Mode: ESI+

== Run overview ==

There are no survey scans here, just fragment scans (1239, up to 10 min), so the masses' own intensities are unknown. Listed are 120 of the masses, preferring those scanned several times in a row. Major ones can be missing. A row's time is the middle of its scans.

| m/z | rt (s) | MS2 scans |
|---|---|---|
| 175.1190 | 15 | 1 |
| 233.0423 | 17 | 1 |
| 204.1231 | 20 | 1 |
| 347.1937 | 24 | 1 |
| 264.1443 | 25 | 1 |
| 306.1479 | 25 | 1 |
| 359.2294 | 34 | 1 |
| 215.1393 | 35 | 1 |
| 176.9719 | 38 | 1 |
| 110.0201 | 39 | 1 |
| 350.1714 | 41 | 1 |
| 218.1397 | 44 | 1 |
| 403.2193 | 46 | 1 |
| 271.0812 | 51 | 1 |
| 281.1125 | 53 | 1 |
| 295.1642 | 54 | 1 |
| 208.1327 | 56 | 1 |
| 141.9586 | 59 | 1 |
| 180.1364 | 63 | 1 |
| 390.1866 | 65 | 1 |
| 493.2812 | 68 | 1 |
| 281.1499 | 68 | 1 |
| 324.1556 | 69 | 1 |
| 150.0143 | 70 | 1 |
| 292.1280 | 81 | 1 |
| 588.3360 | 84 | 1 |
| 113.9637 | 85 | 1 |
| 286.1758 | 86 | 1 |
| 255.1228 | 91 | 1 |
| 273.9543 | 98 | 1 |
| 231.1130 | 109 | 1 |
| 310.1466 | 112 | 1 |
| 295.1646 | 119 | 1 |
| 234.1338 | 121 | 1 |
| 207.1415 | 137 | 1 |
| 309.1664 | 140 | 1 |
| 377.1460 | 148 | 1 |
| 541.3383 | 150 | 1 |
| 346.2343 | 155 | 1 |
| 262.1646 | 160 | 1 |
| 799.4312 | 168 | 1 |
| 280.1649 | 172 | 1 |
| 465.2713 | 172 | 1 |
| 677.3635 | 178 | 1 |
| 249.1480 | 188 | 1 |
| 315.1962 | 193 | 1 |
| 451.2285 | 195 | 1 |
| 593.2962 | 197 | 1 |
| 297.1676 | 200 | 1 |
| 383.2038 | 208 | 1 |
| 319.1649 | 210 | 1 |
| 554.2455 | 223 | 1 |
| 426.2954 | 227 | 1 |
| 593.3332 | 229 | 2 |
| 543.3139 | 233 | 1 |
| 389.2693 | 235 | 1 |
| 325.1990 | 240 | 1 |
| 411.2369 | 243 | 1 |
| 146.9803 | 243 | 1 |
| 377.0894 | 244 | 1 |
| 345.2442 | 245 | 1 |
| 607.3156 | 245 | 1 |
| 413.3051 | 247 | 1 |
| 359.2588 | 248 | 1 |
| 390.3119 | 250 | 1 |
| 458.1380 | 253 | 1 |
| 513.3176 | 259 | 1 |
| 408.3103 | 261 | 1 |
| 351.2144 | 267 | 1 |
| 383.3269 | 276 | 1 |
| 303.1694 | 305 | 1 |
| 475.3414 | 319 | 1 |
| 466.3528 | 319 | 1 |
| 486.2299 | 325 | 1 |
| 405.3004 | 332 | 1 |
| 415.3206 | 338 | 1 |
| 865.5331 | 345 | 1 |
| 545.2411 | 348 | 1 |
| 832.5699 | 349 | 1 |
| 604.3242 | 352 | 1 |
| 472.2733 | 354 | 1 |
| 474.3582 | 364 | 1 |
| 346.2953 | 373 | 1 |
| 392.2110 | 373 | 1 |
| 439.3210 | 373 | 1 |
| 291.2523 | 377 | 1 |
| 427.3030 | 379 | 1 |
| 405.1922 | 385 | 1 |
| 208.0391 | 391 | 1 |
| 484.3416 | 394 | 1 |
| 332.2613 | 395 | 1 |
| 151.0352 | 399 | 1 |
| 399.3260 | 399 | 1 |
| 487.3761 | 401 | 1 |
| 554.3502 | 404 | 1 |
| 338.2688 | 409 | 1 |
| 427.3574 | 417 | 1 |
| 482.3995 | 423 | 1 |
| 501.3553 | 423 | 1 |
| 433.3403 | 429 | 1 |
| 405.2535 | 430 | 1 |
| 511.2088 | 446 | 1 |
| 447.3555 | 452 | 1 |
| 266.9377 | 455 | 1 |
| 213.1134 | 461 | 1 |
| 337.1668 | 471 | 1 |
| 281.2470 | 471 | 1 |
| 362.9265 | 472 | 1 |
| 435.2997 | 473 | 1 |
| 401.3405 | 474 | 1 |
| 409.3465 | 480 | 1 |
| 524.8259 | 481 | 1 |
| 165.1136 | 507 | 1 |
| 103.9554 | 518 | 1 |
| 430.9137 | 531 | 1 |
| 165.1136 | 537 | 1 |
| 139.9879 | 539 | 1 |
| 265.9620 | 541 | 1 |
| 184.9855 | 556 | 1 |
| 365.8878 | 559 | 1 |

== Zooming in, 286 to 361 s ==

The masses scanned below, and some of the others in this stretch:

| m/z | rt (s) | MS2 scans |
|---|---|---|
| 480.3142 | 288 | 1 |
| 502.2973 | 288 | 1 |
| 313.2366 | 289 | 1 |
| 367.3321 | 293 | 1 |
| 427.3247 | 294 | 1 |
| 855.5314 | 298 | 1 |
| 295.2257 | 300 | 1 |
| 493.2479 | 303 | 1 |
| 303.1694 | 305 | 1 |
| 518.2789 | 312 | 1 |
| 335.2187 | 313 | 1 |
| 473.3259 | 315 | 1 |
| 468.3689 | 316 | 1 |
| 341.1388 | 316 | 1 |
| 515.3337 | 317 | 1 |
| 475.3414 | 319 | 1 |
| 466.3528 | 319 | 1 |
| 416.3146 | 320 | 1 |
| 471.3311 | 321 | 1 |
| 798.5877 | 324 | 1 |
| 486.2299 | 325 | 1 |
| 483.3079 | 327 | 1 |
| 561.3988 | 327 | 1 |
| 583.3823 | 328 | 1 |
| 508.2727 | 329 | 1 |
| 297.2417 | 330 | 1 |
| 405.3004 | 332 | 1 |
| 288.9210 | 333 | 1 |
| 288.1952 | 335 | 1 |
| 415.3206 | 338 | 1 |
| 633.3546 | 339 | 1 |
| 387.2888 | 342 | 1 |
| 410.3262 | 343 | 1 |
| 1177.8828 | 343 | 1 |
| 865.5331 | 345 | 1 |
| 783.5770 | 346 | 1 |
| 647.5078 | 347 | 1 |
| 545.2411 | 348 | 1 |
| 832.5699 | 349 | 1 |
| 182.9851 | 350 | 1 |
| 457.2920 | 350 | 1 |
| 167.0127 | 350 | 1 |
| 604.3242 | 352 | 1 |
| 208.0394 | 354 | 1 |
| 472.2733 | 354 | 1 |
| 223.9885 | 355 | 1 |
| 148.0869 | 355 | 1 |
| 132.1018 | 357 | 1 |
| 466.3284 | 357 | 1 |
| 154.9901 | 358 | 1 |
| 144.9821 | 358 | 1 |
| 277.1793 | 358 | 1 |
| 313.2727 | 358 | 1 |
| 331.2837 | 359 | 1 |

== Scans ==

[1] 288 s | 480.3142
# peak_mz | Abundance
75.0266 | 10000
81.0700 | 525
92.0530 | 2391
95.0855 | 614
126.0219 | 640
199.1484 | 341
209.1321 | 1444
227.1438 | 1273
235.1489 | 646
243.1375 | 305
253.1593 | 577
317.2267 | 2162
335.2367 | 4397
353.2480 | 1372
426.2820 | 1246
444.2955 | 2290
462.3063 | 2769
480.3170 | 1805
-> [M+H]+ of C27H45NO4S; a weak lead is CSCCNC(=O)CCC(C)C1CCC2C3C(=O)CC4CC(O)CCC4(C)C3CC(O)C12C or something close to it. Likely class: Steroids and steroid derivatives.
Fragment ions: 75.0266 C3H7S+ | 81.0700 C6H9+ | 92.0530 C3H10NS+ | 95.0855 C7H11+ | 126.0219 C2H8NO3S+ | 209.1321 C16H17+ | 227.1438 C16H19O+ | 235.1489 C18H19+ | 253.1593 C18H21O+ | 317.2267 C24H29+ | 335.2367 C24H31O+ | 353.2480 C24H33O2+ | 426.2820 C27H40NOS+ loss of 3 H2O | 444.2955 C27H42NO2S+ loss of 2 H2O | 480.3170 precursor
Ranked candidates for C27H45NO4S [M+H]+: CSCCNC(=O)CCC(C)C1CCC2C3C(=O)CC4CC(O)CCC4(C)C3CC(O)C12C 32% | something else 68%

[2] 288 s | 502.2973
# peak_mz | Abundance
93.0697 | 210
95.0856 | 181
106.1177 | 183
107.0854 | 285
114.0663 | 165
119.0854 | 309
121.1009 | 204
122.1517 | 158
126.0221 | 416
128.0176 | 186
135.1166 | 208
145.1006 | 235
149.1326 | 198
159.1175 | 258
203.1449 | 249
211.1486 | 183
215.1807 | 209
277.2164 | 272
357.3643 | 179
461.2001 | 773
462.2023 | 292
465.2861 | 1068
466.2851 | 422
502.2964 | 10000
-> Elutes with scan 1, and the two masses fit one molecule, C27H45NO4S, as [M+H]+ there and [M+Na]+ here. The ion is then C27H45NNaO4S+.

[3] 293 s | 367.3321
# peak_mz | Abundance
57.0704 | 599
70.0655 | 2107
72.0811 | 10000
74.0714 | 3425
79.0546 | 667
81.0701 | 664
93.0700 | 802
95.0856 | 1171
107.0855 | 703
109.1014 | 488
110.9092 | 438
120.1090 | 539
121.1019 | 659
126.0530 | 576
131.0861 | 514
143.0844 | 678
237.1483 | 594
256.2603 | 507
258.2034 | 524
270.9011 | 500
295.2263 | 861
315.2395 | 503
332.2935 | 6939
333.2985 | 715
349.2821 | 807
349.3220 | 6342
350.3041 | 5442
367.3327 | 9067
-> The ion is C22H43N2O2+.
Fragment ions: 57.0704 C4H9+ | 70.0655 C4H8N+ | 72.0811 C4H10N+ | 79.0546 C6H7+ | 81.0701 C6H9+ | 93.0700 C7H9+ | 95.0856 C7H11+ | 107.0855 C8H11+ | 109.1014 C8H13+ | 121.1019 C9H13+ | 131.0861 C10H11+ | 332.2935 C22H38NO+ loss of H2O + NH3 | 349.3220 C22H41N2O+ loss of H2O | 350.3041 C22H40NO2+ loss of NH3 | 367.3327 precursor

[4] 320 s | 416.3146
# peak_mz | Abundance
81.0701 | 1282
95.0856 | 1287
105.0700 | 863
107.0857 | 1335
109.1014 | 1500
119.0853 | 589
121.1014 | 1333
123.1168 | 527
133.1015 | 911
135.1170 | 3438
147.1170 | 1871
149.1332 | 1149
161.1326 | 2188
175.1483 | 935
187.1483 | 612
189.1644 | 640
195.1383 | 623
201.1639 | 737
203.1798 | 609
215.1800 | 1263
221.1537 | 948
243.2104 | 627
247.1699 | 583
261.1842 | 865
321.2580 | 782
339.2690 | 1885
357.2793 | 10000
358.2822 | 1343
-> The ion is C26H42NO3+.
Fragment ions: 81.0701 C6H9+ | 95.0856 C7H11+ | 105.0700 C8H9+ | 107.0857 C8H11+ | 109.1014 C8H13+ | 119.0853 C9H11+ | 121.1014 C9H13+ | 123.1168 C9H15+ | 133.1015 C10H13+ | 135.1170 C10H15+ | 147.1170 C11H15+ | 149.1332 C11H17+ | 161.1326 C12H17+ | 175.1483 C13H19+ | 187.1483 C14H19+ | 189.1644 C14H21+ | 195.1383 C12H19O2+ | 201.1639 C15H21+ | 203.1798 C15H23+ | 215.1800 C16H23+ | 221.1537 C14H21O2+ loss of C12H21NO | 243.2104 C18H27+ loss of C8H15NO3 | 247.1699 C16H23O2+ loss of C10H19NO | 261.1842 C17H25O2+ loss of C9H17NO | 321.2580 C24H33+ | 339.2690 C24H35O+ loss of C2H7NO2 | 357.2793 C24H37O2+ loss of C2H5NO

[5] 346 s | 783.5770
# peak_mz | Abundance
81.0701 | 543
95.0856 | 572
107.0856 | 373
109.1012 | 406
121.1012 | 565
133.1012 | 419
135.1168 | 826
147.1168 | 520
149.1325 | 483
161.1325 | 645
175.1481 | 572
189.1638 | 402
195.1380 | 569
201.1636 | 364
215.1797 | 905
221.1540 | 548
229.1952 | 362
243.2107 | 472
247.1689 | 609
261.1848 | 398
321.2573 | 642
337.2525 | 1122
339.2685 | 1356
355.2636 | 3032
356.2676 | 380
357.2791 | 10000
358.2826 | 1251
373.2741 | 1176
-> Tentative composition C48H79O8+.
Fragment ions: 81.0701 C6H9+ | 95.0856 C7H11+ | 109.1012 C8H13+ | 121.1012 C9H13+ | 133.1012 C10H13+ | 135.1168 C10H15+ | 147.1168 C11H15+ | 149.1325 C11H17+ | 161.1325 C12H17+ | 175.1481 C13H19+ | 189.1638 C14H21+ | 195.1380 C12H19O2+ | 215.1797 C16H23+ | 221.1540 C14H21O2+ | 243.2107 C18H27+ | 247.1689 C16H23O2+ | 321.2573 C24H33+ | 337.2525 C24H33O+ | 339.2685 C24H35O+ | 355.2636 C24H35O2+ | 357.2791 C24H37O2+ | 373.2741 C24H37O3+
Ranked candidates for C48H78O8 [M+H]+: CC(CCC(=O)O)C1CCC2C3C(O)CC4CC(OC(=O)CCC(C)C5CCC6C7C(O)CC8CC(O)CCC8(C)C7CC(O)C56C)CCC4(C)C3CCC12C 8% | CC(CCC(=O)OC1CCC2(C)C(C1)CC(O)C1C2CC(O)C2(C)C(C(C)CCC(=O)O)CCC12)C1CCC2C3CCC4CC(O)CCC4(C)C3CC(O)C12C 3% | something else 89%

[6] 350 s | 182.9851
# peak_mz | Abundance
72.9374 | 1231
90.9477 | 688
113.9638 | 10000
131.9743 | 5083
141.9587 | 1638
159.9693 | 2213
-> Reads as inorganic or metal-containing ion.

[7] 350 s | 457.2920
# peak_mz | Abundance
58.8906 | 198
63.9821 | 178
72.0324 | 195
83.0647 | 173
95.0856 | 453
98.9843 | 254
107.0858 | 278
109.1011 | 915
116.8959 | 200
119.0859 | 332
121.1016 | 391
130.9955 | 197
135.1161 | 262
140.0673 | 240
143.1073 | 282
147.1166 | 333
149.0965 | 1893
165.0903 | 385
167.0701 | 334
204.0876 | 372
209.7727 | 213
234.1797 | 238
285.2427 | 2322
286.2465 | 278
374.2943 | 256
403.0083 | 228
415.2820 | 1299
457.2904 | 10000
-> Likely formula C26H42O5 ([M+Na]+, ion C26H42NaO5+). This scan alone may not settle the call.
Fragment ions: 95.0856 C7H11+ | 107.0858 C8H11+ | 109.1011 C8H13+ | 119.0859 C9H11+ | 121.1016 C9H13+ | 130.9955 C2H4NaO5+ | 135.1161 C10H15+ | 143.1073 C8H15O2+ | 147.1166 C11H15+ | 149.0965 C10H13O+ | 165.0903 C10H13O2+ | 167.0701 C9H11O3+ | 285.2427 C17H33O3+ loss of C9H9NaO2 | 415.2820 C24H40NaO4+ loss of C2H2O | 457.2904 precursor

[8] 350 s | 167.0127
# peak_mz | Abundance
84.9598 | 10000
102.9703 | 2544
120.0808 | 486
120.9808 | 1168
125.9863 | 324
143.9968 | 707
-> Reads as inorganic or metal-containing ion.

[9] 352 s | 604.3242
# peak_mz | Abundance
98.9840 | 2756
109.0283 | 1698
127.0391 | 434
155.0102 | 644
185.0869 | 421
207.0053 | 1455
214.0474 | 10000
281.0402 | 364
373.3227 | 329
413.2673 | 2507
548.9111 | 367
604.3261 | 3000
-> Likely formula C34H47NO7 ([M+Na]+, ion C34H47NNaO7+). This scan alone may not settle the call.
Fragment ions: 109.0283 C6H5O2+ | 127.0391 C6H7O3+ | 214.0474 C10H9NNaO3+ | 604.3261 precursor
Ranked candidates for C34H47NO7 [M+Na]+: CC(CCC(=O)O)C1CCC2C3C(O)CC4CC(OC(=O)CC5C(=O)Nc6ccccc65)CCC4(C)C3CC(O)C12C (in silico) 14% | something else 86%

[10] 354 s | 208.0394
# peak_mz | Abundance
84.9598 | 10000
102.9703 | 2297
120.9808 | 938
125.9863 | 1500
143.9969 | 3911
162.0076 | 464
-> Reads as calcium adduct ion (CaC7H10N3O2+).

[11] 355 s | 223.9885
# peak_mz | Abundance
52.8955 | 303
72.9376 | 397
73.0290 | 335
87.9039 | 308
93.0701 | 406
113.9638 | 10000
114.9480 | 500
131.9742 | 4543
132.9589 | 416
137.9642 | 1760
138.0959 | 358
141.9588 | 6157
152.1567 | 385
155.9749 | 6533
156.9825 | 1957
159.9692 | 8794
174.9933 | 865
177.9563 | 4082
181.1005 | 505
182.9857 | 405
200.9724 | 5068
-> Reads as inorganic or metal-containing ion.

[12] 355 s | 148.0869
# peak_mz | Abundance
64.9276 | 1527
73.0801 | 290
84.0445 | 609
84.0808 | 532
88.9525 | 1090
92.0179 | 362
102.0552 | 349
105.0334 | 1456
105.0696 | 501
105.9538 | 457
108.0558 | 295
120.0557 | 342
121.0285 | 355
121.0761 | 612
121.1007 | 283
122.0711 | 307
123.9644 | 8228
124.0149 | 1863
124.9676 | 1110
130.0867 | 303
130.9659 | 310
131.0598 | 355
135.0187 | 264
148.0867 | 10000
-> Tentative composition C8H10N3+. This scan alone may not settle the call.

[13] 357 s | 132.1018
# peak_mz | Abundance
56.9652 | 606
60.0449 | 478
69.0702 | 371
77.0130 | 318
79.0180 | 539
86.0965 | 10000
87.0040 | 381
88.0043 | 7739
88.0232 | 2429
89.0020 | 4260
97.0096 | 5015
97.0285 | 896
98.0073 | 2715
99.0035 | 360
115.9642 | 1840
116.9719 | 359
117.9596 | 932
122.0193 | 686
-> [M+H]+ of C6H13NO2; a weak lead is Leucine, CC(C)CC(N)C(=O)O or something close to it. Much of the strong signal is not assigned to this ion.

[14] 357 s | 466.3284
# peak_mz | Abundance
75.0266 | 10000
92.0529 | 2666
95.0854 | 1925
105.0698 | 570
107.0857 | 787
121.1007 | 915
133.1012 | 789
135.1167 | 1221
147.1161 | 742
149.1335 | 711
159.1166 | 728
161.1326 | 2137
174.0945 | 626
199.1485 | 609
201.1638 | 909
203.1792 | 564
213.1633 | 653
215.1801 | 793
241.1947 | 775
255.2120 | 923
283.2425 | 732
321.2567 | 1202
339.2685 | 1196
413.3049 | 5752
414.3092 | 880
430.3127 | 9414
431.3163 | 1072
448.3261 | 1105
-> Tentative composition C23H49NO6P+. This scan alone may not settle the call.

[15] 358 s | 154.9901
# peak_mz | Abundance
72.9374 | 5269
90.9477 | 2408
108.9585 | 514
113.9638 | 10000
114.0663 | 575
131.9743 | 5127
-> Reads as inorganic or metal-containing ion.

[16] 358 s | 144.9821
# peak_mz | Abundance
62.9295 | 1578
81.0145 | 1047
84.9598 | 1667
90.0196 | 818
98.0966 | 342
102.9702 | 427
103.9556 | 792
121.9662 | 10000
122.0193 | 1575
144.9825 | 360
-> Reads as inorganic or metal-containing ion.

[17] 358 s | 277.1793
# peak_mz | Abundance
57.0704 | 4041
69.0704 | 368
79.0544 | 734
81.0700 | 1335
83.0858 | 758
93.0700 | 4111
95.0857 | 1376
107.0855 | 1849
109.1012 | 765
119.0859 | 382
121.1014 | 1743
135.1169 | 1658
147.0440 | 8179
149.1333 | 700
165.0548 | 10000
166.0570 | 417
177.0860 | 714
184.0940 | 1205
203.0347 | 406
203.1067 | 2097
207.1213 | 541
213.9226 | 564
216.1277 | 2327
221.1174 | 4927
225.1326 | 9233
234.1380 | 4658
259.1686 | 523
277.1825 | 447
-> Tentatively 3,5-Di-tert-butyl-4-hydroxycinnamic acid, (E)-, CC(C)(C)c1cc(C=CC(=O)O)cc(C(C)(C)C)c1O (C17H24O3, [M+H]+).
Fragment ions: 57.0704 C4H9+ | 79.0544 C6H7+ loss of C11H18O3 | 81.0700 C6H9+ loss of C11H16O3 | 83.0858 C6H11+ loss of C11H14O3 | 93.0700 C7H9+ loss of C10H16O3 | 95.0857 C7H11+ loss of C10H14O3 | 107.0855 C8H11+ loss of C9H14O3 | 109.1012 C8H13+ loss of C9H12O3 | 121.1014 C9H13+ loss of C8H12O3 | 135.1169 C10H15+ loss of C7H10O3 | 147.0440 C9H7O2+ loss of C8H18O | 149.1333 C11H17+ loss of C6H8O3 | 165.0548 C9H9O3+ loss of C8H16 | 203.1067 C13H15O2+ loss of C4H10O | 221.1174 C13H17O3+ loss of C4H8 | 259.1686 C17H23O2+ loss of H2O | 277.1825 precursor
Ranked candidates for C17H24O3 [M+H]+: 3,5-Di-tert-butyl-4-hydroxycinnamic acid, (E)-, CC(C)(C)c1cc(C=CC(=O)O)cc(C(C)(C)C)c1O 61% | 3-(3,5-ditert-butyl-2-hydroxyphenyl)prop-2-enoic acid, CC(C)(C)c1cc(C=CC(=O)O)c(O)c(C(C)(C)C)c1 4% | 6,8-ditert-butyl-2-hydroxy-2,3-dihydrochromen-4-one, CC(C)(C)c1cc2c(c(C(C)(C)C)c1)OC(O)CC2=O 3% | something else 32%

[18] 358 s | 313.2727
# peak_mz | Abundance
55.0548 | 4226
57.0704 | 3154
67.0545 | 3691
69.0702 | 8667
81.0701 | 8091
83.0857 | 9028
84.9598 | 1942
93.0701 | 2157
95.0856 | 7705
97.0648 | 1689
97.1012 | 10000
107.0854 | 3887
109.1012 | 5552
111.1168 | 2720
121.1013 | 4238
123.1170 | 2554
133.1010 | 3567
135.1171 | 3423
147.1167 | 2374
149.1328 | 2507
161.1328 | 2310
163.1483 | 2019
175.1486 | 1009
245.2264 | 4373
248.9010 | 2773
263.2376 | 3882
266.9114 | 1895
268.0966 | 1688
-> Tentatively the lipid FA 18:1;O methyl ester (C19H36O3, [M+H]+).
Fragment ions: 55.0548 C4H7+ | 57.0704 C4H9+ | 67.0545 C5H7+ | 69.0702 C5H9+ | 81.0701 C6H9+ | 83.0857 C6H11+ | 93.0701 C7H9+ | 95.0856 C7H11+ | 97.0648 C6H9O+ | 97.1012 C7H13+ | 107.0854 C8H11+ | 109.1012 C8H13+ | 111.1168 C8H15+ | 121.1013 C9H13+ | 123.1170 C9H15+ loss of C10H22O3 | 133.1010 C10H13+ | 135.1171 C10H15+ | 147.1167 C11H15+ | 149.1328 C11H17+ | 161.1328 C12H17+ | 163.1483 C12H19+ | 245.2264 C18H29+ | 263.2376 C18H31O+

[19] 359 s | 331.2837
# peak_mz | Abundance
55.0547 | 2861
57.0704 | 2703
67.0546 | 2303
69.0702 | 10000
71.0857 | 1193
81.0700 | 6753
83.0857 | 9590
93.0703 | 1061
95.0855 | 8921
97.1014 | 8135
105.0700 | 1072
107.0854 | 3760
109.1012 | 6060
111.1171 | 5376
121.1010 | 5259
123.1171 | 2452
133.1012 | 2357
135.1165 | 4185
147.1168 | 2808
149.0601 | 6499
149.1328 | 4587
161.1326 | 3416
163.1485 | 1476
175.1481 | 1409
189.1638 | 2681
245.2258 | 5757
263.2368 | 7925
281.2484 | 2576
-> Likely formula C19H38O4 ([M+H]+, ion C19H39O4+).
Fragment ions: 55.0547 C4H7+ | 57.0704 C4H9+ | 67.0546 C5H7+ | 69.0702 C5H9+ | 71.0857 C5H11+ | 81.0700 C6H9+ | 83.0857 C6H11+ | 93.0703 C7H9+ | 95.0855 C7H11+ | 97.1014 C7H13+ | 105.0700 C8H9+ | 107.0854 C8H11+ | 109.1012 C8H13+ | 111.1171 C8H15+ | 121.1010 C9H13+ | 123.1171 C9H15+ | 133.1012 C10H13+ | 135.1165 C10H15+ | 147.1168 C11H15+ | 149.1328 C11H17+ | 161.1326 C12H17+ | 163.1485 C12H19+ | 175.1481 C13H19+ | 245.2258 C18H29+ | 263.2368 C18H31O+ | 281.2484 C18H33O2+
Ranked candidates for C19H38O4 [M+H]+: methyl 9,18-dihydroxyoctadecanoate, COC(=O)CCCCCCCC(O)CCCCCCCCCO 18% | methyl 10,18-dihydroxyoctadecanoate, COC(=O)CCCCCCCCC(O)CCCCCCCCO 16% | methyl 9,10-dihydroxyoctadecanoate, CCCCCCCCC(O)C(O)CCCCCCCC(=O)OC 4% | something else 62%

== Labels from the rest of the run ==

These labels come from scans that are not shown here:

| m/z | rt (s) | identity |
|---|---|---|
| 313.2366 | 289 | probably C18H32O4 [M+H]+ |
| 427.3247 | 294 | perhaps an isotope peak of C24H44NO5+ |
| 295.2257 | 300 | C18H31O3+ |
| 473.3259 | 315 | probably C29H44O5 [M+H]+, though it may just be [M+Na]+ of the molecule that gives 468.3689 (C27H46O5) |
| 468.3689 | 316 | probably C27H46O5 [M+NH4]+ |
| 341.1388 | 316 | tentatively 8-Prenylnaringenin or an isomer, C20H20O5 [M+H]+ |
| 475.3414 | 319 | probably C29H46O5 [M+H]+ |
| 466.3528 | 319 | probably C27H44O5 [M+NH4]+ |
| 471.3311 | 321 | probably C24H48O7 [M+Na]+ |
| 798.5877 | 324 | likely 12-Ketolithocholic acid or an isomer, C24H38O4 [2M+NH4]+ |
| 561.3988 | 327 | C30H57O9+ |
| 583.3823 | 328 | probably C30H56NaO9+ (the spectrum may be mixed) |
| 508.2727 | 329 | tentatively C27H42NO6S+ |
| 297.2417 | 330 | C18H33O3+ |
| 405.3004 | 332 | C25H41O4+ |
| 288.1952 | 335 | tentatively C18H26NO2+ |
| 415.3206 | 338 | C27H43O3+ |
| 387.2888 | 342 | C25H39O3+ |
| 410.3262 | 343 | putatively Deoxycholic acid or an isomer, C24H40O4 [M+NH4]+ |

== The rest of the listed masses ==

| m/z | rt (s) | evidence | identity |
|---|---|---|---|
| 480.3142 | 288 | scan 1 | tentatively CSCCNC(=O)CCC(C)C1CCC2C3C(=O)CC4CC(O)CCC4(C)C3CC(O)C12C or an isomer, C27H45NO4S [M+H]+ |
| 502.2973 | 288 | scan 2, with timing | probably [M+Na]+ of the molecule that gives 480.3142 (C27H45NO4S) |
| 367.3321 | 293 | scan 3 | C22H43N2O2+ |
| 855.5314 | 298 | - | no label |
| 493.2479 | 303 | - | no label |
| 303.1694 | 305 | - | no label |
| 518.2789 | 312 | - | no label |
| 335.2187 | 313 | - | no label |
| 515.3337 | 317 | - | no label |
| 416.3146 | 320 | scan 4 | C26H42NO3+ |
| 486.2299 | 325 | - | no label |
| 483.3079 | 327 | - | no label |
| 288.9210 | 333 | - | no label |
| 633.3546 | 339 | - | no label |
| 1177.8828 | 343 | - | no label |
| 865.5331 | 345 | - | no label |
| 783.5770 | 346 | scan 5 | tentatively C48H79O8+ |
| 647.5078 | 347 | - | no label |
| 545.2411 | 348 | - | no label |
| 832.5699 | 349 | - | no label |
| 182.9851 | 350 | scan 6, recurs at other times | probably an inorganic or metal-containing ion (perhaps background, or a peak's tail) |
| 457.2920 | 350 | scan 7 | probably C26H42O5 [M+Na]+ |
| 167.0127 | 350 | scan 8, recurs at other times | probably an inorganic or metal-containing ion (perhaps background, or a peak's tail) |
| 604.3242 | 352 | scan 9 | probably C34H47NO7 [M+Na]+ |
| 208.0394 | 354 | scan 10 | probably a calcium adduct ion |
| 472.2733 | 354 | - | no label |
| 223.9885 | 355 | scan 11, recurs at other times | probably an inorganic or metal-containing ion (perhaps background, or a peak's tail) |
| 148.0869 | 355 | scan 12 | tentatively C8H10N3+ |
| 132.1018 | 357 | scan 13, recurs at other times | tentatively Leucine or an isomer, C6H13NO2 [M+H]+ (the spectrum may be mixed) (perhaps background, or a peak's tail) |
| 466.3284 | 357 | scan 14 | tentatively C23H49NO6P+ |
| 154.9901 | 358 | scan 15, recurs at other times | probably an inorganic or metal-containing ion (perhaps background, or a peak's tail) |
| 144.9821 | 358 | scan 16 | probably an inorganic or metal-containing ion |
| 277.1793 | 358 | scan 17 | tentatively 3,5-Di-tert-butyl-4-hydroxycinnamic acid, (E)-, C17H24O3 [M+H]+, usually a lab contaminant |
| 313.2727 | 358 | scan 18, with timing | tentatively FA 18:1;O methyl ester, C19H36O3 [M+H]+, though it may just be [M+H-H2O]+ of the molecule that gives 331.2837 (C19H38O4) |
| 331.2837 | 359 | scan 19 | probably C19H38O4 [M+H]+ |

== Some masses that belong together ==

- At 288 s, 2 masses probably come from one molecule, tentatively CSCCNC(=O)CCC(C)C1CCC2C3C(=O)CC4CC(O)CCC4(C)C3CC(O)C12C or an isomer (C27H45NO4S): 480.3142 [M+H]+ and 502.2973 [M+Na]+.